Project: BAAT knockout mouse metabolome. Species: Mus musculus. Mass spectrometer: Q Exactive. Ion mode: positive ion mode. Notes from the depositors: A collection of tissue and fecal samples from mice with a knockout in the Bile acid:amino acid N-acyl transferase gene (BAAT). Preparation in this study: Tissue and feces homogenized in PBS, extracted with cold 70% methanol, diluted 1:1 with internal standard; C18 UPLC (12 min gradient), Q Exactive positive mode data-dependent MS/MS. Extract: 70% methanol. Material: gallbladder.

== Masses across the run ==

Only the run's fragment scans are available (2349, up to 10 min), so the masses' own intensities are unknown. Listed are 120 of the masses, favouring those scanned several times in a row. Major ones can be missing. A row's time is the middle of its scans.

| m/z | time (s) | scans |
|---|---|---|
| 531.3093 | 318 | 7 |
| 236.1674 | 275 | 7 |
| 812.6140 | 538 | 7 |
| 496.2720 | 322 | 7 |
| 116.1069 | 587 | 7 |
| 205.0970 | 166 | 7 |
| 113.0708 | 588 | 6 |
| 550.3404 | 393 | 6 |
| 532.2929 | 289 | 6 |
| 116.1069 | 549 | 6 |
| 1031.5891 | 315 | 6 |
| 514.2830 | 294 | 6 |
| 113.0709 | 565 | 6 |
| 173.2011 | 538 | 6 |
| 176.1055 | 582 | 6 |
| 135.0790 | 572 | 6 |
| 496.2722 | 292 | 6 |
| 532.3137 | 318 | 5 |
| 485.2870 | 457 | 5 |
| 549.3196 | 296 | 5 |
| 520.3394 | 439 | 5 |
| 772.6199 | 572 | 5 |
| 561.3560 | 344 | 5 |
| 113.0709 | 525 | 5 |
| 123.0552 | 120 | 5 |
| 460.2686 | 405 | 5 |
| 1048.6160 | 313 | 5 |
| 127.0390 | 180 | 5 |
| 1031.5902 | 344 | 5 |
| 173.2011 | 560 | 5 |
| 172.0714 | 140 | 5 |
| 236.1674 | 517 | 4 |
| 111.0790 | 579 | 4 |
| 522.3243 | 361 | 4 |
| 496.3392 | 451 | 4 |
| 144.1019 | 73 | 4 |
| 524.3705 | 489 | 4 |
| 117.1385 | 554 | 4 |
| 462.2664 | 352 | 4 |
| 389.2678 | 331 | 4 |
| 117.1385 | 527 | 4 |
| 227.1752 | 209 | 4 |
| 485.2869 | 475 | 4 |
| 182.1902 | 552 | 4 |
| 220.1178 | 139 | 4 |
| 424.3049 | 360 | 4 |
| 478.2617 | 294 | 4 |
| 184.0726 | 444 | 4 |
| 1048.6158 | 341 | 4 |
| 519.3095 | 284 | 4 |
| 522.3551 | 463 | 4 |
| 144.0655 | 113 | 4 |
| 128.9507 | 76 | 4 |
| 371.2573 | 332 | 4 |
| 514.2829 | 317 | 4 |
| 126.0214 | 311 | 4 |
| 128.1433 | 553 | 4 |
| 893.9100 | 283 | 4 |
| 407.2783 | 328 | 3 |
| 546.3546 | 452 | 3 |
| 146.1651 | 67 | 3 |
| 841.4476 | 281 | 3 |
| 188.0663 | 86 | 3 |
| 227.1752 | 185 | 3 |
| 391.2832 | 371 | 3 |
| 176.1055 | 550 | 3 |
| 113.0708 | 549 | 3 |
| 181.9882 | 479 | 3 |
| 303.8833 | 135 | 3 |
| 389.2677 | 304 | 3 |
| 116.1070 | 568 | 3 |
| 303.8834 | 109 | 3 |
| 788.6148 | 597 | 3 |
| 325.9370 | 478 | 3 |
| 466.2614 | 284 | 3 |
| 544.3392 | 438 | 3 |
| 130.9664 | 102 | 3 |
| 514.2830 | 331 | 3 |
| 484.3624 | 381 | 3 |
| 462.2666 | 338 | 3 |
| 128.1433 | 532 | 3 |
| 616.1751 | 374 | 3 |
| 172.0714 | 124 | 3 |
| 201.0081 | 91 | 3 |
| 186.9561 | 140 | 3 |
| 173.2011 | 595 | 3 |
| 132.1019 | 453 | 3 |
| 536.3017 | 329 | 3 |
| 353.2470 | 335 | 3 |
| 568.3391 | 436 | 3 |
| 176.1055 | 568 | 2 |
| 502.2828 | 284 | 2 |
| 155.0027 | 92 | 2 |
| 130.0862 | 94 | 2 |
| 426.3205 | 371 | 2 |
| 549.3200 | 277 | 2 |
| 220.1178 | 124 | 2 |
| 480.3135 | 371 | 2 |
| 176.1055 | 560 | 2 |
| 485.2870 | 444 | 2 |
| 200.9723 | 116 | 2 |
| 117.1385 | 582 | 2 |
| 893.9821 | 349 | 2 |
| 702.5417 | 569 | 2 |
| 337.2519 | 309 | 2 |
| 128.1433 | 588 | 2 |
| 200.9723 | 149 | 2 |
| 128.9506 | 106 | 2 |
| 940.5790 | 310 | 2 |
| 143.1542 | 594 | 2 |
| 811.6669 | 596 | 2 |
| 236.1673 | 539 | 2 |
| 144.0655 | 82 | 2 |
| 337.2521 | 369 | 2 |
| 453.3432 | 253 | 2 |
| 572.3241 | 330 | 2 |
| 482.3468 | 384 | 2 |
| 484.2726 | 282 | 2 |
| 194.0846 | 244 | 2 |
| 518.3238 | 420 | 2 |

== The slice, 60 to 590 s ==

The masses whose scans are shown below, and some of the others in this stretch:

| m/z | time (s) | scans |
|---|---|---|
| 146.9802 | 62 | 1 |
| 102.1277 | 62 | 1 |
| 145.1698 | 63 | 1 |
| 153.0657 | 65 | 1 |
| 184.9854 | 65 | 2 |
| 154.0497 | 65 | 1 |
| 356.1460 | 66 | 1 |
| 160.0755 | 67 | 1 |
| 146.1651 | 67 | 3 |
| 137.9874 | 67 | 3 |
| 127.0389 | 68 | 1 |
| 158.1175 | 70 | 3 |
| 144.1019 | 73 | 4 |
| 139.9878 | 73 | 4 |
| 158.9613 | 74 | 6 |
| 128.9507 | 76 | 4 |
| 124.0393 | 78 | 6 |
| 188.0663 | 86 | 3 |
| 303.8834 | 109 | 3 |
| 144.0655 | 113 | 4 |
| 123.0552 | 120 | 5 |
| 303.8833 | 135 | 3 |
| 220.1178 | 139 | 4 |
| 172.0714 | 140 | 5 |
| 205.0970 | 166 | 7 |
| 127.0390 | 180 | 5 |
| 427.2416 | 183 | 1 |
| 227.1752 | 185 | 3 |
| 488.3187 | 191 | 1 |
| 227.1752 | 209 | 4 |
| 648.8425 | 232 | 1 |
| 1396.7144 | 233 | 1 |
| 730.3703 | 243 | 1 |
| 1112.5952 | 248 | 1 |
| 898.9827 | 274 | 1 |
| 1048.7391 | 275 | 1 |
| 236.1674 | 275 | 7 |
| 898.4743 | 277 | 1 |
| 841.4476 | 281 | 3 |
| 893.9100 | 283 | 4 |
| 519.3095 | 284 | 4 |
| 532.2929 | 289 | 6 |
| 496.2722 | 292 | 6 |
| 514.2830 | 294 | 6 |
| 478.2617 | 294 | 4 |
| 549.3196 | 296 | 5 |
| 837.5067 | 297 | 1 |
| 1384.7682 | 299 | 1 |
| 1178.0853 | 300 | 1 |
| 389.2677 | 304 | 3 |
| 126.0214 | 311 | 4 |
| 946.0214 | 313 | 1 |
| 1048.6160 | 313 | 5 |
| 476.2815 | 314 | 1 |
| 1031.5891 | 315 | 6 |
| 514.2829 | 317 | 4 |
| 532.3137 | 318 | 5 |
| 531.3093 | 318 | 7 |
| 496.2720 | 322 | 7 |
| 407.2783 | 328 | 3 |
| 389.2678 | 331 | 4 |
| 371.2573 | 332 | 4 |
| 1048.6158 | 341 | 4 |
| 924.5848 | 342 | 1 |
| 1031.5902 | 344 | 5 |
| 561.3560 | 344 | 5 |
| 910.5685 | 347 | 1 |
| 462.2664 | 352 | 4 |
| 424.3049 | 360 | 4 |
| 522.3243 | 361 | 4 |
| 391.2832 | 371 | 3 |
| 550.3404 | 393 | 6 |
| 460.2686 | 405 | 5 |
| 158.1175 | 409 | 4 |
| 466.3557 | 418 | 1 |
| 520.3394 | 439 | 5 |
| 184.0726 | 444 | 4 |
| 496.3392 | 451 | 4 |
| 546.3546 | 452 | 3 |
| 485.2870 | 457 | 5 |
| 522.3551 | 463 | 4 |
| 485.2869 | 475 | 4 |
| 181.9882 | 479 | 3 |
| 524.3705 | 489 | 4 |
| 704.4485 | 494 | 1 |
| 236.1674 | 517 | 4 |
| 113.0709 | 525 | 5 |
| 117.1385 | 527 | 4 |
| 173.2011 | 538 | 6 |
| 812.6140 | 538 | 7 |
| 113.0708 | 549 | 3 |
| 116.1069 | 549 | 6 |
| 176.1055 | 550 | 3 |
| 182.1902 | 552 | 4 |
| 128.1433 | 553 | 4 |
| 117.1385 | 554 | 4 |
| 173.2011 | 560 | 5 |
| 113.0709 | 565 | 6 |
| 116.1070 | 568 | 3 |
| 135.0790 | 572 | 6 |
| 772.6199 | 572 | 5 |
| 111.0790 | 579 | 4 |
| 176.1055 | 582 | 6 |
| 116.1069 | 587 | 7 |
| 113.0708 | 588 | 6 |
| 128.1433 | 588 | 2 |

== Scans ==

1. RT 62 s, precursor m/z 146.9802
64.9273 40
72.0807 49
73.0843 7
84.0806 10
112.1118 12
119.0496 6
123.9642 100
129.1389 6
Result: Reads as inorganic or metal-containing ion. This scan alone may not settle the call. Confidence 0.78.

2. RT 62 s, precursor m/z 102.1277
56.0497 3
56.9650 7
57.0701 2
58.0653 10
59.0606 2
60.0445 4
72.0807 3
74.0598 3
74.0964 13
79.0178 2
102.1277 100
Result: Likely formula C6H15N ([M+H]+, ion C6H16N+). Confidence 0.86. Likely class: Organonitrogen compounds.
Possible structures for C6H15N [M+H]+ (probability): Triethylamine, CCN(CC)CC (0.43); something else (0.57)

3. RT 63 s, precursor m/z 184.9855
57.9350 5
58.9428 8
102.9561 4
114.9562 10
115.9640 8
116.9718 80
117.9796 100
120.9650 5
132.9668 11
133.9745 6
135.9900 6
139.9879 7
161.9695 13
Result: Reads as inorganic or metal-containing ion. Confidence 0.80.

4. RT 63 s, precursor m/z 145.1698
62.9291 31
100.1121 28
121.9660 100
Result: Likely formula C8H20N2 ([M+H]+, ion C8H21N2+). Much of the strong signal is not assigned to this ion.

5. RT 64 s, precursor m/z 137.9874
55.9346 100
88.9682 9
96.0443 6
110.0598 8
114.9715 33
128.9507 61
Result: Reads as inorganic or metal-containing ion. Confidence 0.80.

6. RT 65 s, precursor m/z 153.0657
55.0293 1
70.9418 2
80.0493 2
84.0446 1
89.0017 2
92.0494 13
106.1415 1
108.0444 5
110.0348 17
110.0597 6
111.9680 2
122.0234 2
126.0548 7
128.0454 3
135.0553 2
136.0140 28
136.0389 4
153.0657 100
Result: Composition C7H9N2O2+; not identified further.

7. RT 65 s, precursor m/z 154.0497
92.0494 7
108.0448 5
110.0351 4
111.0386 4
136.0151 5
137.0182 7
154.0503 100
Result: Tentatively 5-Aminosalicylic acid, Nc1ccc(O)c(C(=O)O)c1 (C7H7NO3, [M+H]+). Confidence 0.54.
Possible structures for C7H7NO3 [M+H]+ (probability): 5-Aminosalicylic acid, Nc1ccc(O)c(C(=O)O)c1 (0.54); 4-Hydroxy-6-methylnicotinic acid, Cc1cc(=O)c(C(=O)O)c[nH]1 (0.06); something else (0.40)

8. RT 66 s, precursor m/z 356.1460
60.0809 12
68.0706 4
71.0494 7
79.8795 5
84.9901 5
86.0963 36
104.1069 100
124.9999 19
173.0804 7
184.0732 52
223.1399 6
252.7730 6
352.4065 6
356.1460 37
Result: A weak lead: LPC 5:1;O, C13H26NO8P, [M+H]+. Confidence 0.89.

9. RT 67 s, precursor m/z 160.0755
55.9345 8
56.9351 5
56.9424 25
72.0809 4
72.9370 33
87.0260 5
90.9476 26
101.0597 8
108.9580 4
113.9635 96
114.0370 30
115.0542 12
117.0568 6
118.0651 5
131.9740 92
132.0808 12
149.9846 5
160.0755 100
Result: Composition C10H10NO+; not identified further. Much of the strong signal is not assigned to this ion.

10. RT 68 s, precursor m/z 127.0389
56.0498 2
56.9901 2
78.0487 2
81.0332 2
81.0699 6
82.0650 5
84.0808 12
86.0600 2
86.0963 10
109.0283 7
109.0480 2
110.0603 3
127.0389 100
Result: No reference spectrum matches. Formula: undetermined. Neutral losses: H2O to 109.0283, CH2O2 to 81.0332. Fragments with one fitting formula: 109.0283 C6H5O2+, 81.0332 C5H5O+.

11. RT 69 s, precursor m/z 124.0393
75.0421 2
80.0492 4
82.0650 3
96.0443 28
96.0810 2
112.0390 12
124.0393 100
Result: Likely formula C6H5NO2 ([M+H]+, ion C6H6NO2+). Confidence 0.79.

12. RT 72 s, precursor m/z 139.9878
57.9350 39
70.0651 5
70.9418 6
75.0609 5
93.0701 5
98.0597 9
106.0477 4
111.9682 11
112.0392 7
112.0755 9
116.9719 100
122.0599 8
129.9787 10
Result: Reads as inorganic or metal-containing ion. This scan alone may not settle the call. Confidence 0.78.

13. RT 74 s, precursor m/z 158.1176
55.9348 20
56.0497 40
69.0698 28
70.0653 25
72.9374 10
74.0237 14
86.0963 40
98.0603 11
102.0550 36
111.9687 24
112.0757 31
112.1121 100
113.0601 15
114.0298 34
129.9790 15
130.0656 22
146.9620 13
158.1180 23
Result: Ion formula probably C8H16NO2+. Confidence 0.69.

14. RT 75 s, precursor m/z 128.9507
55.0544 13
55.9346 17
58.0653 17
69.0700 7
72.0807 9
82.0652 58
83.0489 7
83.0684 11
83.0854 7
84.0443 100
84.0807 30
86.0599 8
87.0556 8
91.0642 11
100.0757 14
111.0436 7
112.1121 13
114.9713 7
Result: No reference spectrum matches. Formula: undetermined.

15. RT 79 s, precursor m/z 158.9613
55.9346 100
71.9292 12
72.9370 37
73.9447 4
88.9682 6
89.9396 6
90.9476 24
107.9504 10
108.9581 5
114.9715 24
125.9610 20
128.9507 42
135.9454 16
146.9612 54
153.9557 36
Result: Reads as salt cluster ion. Confidence 0.80.

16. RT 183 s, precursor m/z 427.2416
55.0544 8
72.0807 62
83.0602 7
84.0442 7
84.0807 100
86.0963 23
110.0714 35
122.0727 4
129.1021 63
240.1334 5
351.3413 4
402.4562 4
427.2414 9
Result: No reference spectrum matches. Formula: undetermined. Fragments with one fitting formula: 129.1021 C6H13N2O+, 110.0714 C5H8N3+, 86.0963 C5H12N+, 84.0807 C5H10N+, 72.0807 C4H10N+.

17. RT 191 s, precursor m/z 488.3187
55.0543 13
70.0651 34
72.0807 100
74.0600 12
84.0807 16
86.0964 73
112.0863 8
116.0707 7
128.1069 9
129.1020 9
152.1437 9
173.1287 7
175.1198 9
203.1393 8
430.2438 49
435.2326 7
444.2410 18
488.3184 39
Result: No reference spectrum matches. Formula: undetermined. Fragments with one fitting formula: 86.0964 C5H12N+, 84.0807 C5H10N+, 72.0807 C4H10N+, 70.0651 C4H8N+, 55.0543 C4H7+.

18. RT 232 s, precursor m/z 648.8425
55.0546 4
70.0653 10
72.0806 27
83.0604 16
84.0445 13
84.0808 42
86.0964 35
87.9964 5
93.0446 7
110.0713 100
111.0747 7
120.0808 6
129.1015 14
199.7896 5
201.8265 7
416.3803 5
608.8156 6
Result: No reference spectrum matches. Formula: undetermined. Fragments with one fitting formula: 110.0713 C5H8N3+, 86.0964 C5H12N+, 84.0808 C5H10N+, 83.0604 C4H7N2+, 72.0806 C4H10N+.

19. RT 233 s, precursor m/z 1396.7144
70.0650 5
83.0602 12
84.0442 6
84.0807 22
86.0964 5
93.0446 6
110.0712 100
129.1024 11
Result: Likely formula C29H51N7O10S ([2M+NH4]+, ion C58H106N15O20S2+). Confidence 0.87. Likely class: Polypeptides. Another ion of the same compound would help confirm this.

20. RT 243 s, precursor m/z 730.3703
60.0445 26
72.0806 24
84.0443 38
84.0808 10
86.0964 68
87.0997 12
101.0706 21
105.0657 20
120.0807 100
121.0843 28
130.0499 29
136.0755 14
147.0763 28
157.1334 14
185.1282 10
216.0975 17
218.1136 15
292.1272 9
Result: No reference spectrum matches. Formula: undetermined. Fragments with one fitting formula: 147.0763 C5H11N2O3+, 130.0499 C5H8NO3+, 120.0807 C8H10N+, 86.0964 C5H12N+, 84.0443 C4H6NO+.

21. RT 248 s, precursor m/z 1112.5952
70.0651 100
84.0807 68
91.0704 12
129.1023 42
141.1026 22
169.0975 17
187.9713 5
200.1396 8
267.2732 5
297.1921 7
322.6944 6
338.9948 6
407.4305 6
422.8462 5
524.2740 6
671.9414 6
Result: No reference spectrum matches. Formula: undetermined. Fragments with one fitting formula: 169.0975 C8H13N2O2+, 141.1026 C7H13N2O+, 129.1023 C6H13N2O+, 84.0807 C5H10N+, 70.0651 C4H8N+.

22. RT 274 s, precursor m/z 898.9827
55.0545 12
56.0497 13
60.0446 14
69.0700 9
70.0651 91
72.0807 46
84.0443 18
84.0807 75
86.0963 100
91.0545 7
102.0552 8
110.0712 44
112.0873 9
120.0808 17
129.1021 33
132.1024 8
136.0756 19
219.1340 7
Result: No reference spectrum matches. Formula: undetermined. Fragments with one fitting formula: 110.0712 C5H8N3+, 86.0963 C5H12N+, 84.0807 C5H10N+, 72.0807 C4H10N+, 70.0651 C4H8N+.

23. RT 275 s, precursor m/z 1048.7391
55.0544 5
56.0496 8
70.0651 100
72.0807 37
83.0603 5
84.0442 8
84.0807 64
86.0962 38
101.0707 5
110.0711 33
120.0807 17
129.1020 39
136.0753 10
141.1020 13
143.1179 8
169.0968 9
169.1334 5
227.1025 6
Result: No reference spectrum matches. Formula: undetermined. Fragments with one fitting formula: 129.1020 C6H13N2O+, 86.0962 C5H12N+, 84.0807 C5H10N+, 72.0807 C4H10N+, 70.0651 C4H8N+.

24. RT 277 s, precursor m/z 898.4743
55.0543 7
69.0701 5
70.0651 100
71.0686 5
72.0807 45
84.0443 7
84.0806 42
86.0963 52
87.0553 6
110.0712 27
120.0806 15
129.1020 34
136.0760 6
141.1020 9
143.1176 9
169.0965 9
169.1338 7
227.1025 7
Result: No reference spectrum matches. Formula: undetermined. Fragments with one fitting formula: 129.1020 C6H13N2O+, 86.0963 C5H12N+, 84.0806 C5H10N+, 72.0807 C4H10N+, 70.0651 C4H8N+.

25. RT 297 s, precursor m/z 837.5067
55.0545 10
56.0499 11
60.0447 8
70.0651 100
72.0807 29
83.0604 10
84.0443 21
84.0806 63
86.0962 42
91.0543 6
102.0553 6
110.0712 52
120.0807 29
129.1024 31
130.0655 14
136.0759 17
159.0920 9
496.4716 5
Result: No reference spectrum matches. Formula: undetermined. Fragments with one fitting formula: 129.1024 C6H13N2O+, 110.0712 C5H8N3+, 86.0962 C5H12N+, 84.0806 C5H10N+, 70.0651 C4H8N+.

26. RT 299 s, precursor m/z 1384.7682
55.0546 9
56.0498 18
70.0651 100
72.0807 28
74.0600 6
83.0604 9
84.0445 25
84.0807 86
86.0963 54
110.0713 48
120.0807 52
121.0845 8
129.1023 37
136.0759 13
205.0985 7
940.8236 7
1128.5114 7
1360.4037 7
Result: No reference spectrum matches. Formula: undetermined. Fragments with one fitting formula: 120.0807 C8H10N+, 110.0713 C5H8N3+, 86.0963 C5H12N+, 84.0807 C5H10N+, 70.0651 C4H8N+.

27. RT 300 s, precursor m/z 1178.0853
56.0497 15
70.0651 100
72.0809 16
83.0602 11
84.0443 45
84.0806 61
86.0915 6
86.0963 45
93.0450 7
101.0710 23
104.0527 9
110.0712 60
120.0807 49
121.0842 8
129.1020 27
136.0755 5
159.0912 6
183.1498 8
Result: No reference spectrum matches. Formula: undetermined. Fragments with one fitting formula: 120.0807 C8H10N+, 110.0712 C5H8N3+, 84.0806 C5H10N+, 84.0443 C4H6NO+, 70.0651 C4H8N+.

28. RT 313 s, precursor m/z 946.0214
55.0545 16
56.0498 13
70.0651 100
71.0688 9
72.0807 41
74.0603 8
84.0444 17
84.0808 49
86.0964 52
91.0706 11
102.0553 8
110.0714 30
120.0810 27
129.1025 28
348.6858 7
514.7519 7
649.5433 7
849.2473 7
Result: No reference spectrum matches. Formula: undetermined. Fragments with one fitting formula: 110.0714 C5H8N3+, 86.0964 C5H12N+, 84.0808 C5H10N+, 72.0807 C4H10N+, 70.0651 C4H8N+.

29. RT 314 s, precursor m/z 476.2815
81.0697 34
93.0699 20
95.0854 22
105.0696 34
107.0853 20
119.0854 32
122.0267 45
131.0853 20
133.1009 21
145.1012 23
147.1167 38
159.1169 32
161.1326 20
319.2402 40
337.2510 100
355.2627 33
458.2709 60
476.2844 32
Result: Composition C27H42NO4S+; not identified further. Confidence 0.98. Likely class: Steroids and steroid derivatives.

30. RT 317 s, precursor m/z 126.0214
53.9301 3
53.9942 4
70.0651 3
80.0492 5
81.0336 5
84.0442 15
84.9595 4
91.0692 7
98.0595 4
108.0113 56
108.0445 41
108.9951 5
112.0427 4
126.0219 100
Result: Composition C2H8NO3S+; not identified further. May be an in-source fragment.

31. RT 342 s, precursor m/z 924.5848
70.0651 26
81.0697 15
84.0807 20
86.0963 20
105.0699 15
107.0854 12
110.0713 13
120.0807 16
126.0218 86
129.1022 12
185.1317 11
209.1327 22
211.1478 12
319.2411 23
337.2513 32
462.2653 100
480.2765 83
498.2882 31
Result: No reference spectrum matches. Formula: undetermined. Fragments with one fitting formula: 120.0807 C8H10N+, 105.0699 C8H9+, 86.0963 C5H12N+, 84.0807 C5H10N+, 70.0651 C4H8N+.

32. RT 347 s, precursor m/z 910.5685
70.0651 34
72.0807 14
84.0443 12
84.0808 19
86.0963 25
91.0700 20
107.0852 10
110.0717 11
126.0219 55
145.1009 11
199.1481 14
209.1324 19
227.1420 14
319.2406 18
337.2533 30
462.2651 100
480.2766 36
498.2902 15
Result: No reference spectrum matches. Formula: undetermined. Fragments with one fitting formula: 86.0963 C5H12N+, 84.0808 C5H10N+, 84.0443 C4H6NO+, 72.0807 C4H10N+, 70.0651 C4H8N+.

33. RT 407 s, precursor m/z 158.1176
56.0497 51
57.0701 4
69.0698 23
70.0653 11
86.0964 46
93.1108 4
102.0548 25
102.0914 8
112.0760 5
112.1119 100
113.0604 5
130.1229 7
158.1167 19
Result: Likely formula C8H15NO2 ([M+H]+, ion C8H16NO2+). Confidence 0.86.
Possible structures for C8H15NO2 [M+H]+ (probability): 2-(ethenylamino)-4-methylpentanoic acid, C=CNC(CC(C)C)C(=O)O (0.13); 2-methyl-4-(2-methylpropyl)-1,3-oxazolidin-5-one, CC(C)CC1NC(C)OC1=O (0.04); something else (0.83)

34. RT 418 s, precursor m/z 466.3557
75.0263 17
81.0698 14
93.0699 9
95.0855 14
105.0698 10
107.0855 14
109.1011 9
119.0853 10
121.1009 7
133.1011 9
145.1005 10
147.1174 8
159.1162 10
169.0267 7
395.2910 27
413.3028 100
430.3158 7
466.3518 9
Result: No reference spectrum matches. Formula: undetermined. Fragments with one fitting formula: 119.0853 C9H11+, 107.0855 C8H11+, 105.0698 C8H9+, 95.0855 C7H11+, 81.0698 C6H9+.

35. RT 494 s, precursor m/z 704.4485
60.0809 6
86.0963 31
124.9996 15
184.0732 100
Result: A weak lead: PC 28:3;O2, C36H66NO10P, [M+H]+. Confidence 0.66.

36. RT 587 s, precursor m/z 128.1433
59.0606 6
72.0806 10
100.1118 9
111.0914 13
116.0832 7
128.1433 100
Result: Likely formula C8H17N ([M+H]+, ion C8H18N+).

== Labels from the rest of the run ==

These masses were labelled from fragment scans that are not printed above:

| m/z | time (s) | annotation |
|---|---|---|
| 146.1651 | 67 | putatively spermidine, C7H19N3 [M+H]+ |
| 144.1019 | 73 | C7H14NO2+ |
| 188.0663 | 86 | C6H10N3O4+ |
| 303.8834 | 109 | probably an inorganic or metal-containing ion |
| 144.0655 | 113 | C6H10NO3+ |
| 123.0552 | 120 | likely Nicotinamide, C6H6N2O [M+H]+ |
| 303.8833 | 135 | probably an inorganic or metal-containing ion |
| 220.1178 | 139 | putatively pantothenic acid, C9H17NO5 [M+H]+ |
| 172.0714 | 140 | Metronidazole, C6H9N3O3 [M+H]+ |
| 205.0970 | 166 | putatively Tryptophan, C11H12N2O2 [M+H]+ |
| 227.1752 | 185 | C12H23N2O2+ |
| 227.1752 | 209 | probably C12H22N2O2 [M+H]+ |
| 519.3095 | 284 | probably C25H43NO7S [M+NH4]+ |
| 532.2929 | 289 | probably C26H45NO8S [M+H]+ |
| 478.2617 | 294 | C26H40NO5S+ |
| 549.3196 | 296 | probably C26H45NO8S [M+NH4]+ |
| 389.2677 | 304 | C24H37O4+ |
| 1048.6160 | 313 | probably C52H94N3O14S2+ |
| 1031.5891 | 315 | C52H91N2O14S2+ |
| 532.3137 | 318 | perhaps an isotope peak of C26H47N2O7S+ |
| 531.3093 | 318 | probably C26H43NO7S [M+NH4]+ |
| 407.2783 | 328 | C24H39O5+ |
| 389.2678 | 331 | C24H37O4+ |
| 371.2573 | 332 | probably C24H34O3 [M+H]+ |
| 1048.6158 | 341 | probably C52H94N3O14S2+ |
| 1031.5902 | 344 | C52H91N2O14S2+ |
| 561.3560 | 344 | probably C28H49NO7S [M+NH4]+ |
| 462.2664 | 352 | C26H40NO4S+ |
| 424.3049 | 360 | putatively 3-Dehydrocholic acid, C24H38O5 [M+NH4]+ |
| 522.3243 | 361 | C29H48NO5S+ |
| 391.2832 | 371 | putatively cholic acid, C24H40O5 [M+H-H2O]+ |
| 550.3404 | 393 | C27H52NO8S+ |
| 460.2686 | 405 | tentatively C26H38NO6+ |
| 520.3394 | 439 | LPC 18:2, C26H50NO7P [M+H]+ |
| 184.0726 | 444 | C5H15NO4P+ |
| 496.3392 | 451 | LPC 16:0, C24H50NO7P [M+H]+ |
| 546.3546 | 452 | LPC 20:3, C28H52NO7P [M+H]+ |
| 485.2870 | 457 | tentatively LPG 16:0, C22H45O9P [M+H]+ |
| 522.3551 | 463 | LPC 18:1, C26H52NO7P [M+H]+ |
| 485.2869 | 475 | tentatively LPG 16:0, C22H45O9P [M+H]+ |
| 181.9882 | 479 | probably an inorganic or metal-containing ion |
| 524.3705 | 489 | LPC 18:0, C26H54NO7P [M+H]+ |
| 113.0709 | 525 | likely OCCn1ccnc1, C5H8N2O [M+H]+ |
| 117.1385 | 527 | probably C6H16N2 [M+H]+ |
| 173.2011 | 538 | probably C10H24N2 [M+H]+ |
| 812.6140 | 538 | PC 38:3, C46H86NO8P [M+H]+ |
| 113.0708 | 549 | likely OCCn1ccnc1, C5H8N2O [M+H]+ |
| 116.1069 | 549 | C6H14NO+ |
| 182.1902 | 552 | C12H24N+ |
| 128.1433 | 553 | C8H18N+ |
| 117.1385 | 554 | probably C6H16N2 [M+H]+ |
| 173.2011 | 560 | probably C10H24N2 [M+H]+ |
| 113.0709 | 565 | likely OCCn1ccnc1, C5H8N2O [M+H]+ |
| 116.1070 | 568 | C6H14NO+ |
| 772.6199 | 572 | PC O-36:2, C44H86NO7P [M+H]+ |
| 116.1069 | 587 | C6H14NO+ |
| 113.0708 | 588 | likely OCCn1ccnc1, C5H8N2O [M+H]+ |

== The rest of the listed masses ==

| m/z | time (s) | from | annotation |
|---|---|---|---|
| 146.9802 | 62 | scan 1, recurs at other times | probably an inorganic or metal-containing ion (perhaps background, or a peak's tail) |
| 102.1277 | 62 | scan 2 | probably C6H15N [M+H]+ |
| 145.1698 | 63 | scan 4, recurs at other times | probably C8H20N2 [M+H]+ (the spectrum may be mixed) (perhaps background, or a peak's tail) |
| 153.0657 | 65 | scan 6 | probably C7H9N2O2+ |
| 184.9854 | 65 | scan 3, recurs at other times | probably an inorganic or metal-containing ion (perhaps background, or a peak's tail) |
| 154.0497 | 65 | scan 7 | tentatively 5-Aminosalicylic acid, C7H7NO3 [M+H]+ |
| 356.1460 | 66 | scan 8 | tentatively LPC 5:1;O, C13H26NO8P [M+H]+ |
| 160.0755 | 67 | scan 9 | probably C10H10NO+ (the spectrum may be mixed) |
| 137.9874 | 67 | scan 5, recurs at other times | probably an inorganic or metal-containing ion (perhaps background, or a peak's tail) |
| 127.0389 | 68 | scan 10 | unknown |
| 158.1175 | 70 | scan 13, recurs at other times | tentatively C8H16NO2+ (perhaps background, or a peak's tail) |
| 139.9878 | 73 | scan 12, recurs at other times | probably an inorganic or metal-containing ion (perhaps background, or a peak's tail) |
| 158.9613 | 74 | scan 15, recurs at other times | probably a salt cluster ion (perhaps background, or a peak's tail) |
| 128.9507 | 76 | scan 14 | unknown |
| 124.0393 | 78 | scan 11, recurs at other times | probably C6H5NO2 [M+H]+ (perhaps background, or a peak's tail) |
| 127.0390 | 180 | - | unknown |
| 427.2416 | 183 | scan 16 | unknown |
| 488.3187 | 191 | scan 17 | unknown |
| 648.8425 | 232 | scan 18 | unknown |
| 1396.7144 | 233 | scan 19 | probably C29H51N7O10S [2M+NH4]+ |
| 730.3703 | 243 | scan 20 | unknown |
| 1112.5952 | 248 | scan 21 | unknown |
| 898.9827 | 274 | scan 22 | unknown |
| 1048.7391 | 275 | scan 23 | unknown |
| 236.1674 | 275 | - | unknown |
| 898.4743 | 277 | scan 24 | unknown |
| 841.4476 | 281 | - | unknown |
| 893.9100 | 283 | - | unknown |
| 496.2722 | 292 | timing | probably [M+H-2H2O]+ of the molecule that gives 532.2929 (C26H45NO8S) |
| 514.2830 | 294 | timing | probably [M+H-H2O]+ of the molecule that gives 532.2929 (C26H45NO8S) |
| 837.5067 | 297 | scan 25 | unknown |
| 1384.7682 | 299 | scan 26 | unknown |
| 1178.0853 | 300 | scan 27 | unknown |
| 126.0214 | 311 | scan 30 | probably C2H8NO3S+ |
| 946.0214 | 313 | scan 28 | unknown |
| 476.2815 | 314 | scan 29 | C27H42NO4S+ |
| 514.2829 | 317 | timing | probably [M+H]+ of the molecule that gives 531.3093 (C26H43NO7S) |
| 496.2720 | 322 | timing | probably [M+H-H2O]+ of the molecule that gives 531.3093 (C26H43NO7S) |
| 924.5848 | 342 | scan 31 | unknown |
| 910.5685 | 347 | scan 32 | unknown |
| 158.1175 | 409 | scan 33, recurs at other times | probably C8H15NO2 [M+H]+ (perhaps background, or a peak's tail) |
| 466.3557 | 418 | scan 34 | unknown |
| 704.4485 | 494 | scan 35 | tentatively PC 28:3;O2, C36H66NO10P [M+H]+ |
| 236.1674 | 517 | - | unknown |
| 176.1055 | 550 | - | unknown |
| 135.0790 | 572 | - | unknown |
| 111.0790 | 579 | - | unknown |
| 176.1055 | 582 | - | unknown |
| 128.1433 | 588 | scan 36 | probably C8H17N [M+H]+ |

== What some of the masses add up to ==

- At 289 s, 3 masses probably come from one molecule, C26H45NO8S: 532.2929 [M+H]+, 514.2830 [M+H-H2O]+ and 496.2722 [M+H-2H2O]+.
- At 318 s, 3 masses probably come from one molecule, C26H43NO7S: 531.3093 [M+NH4]+, 514.2829 [M+H]+ and 496.2720 [M+H-H2O]+.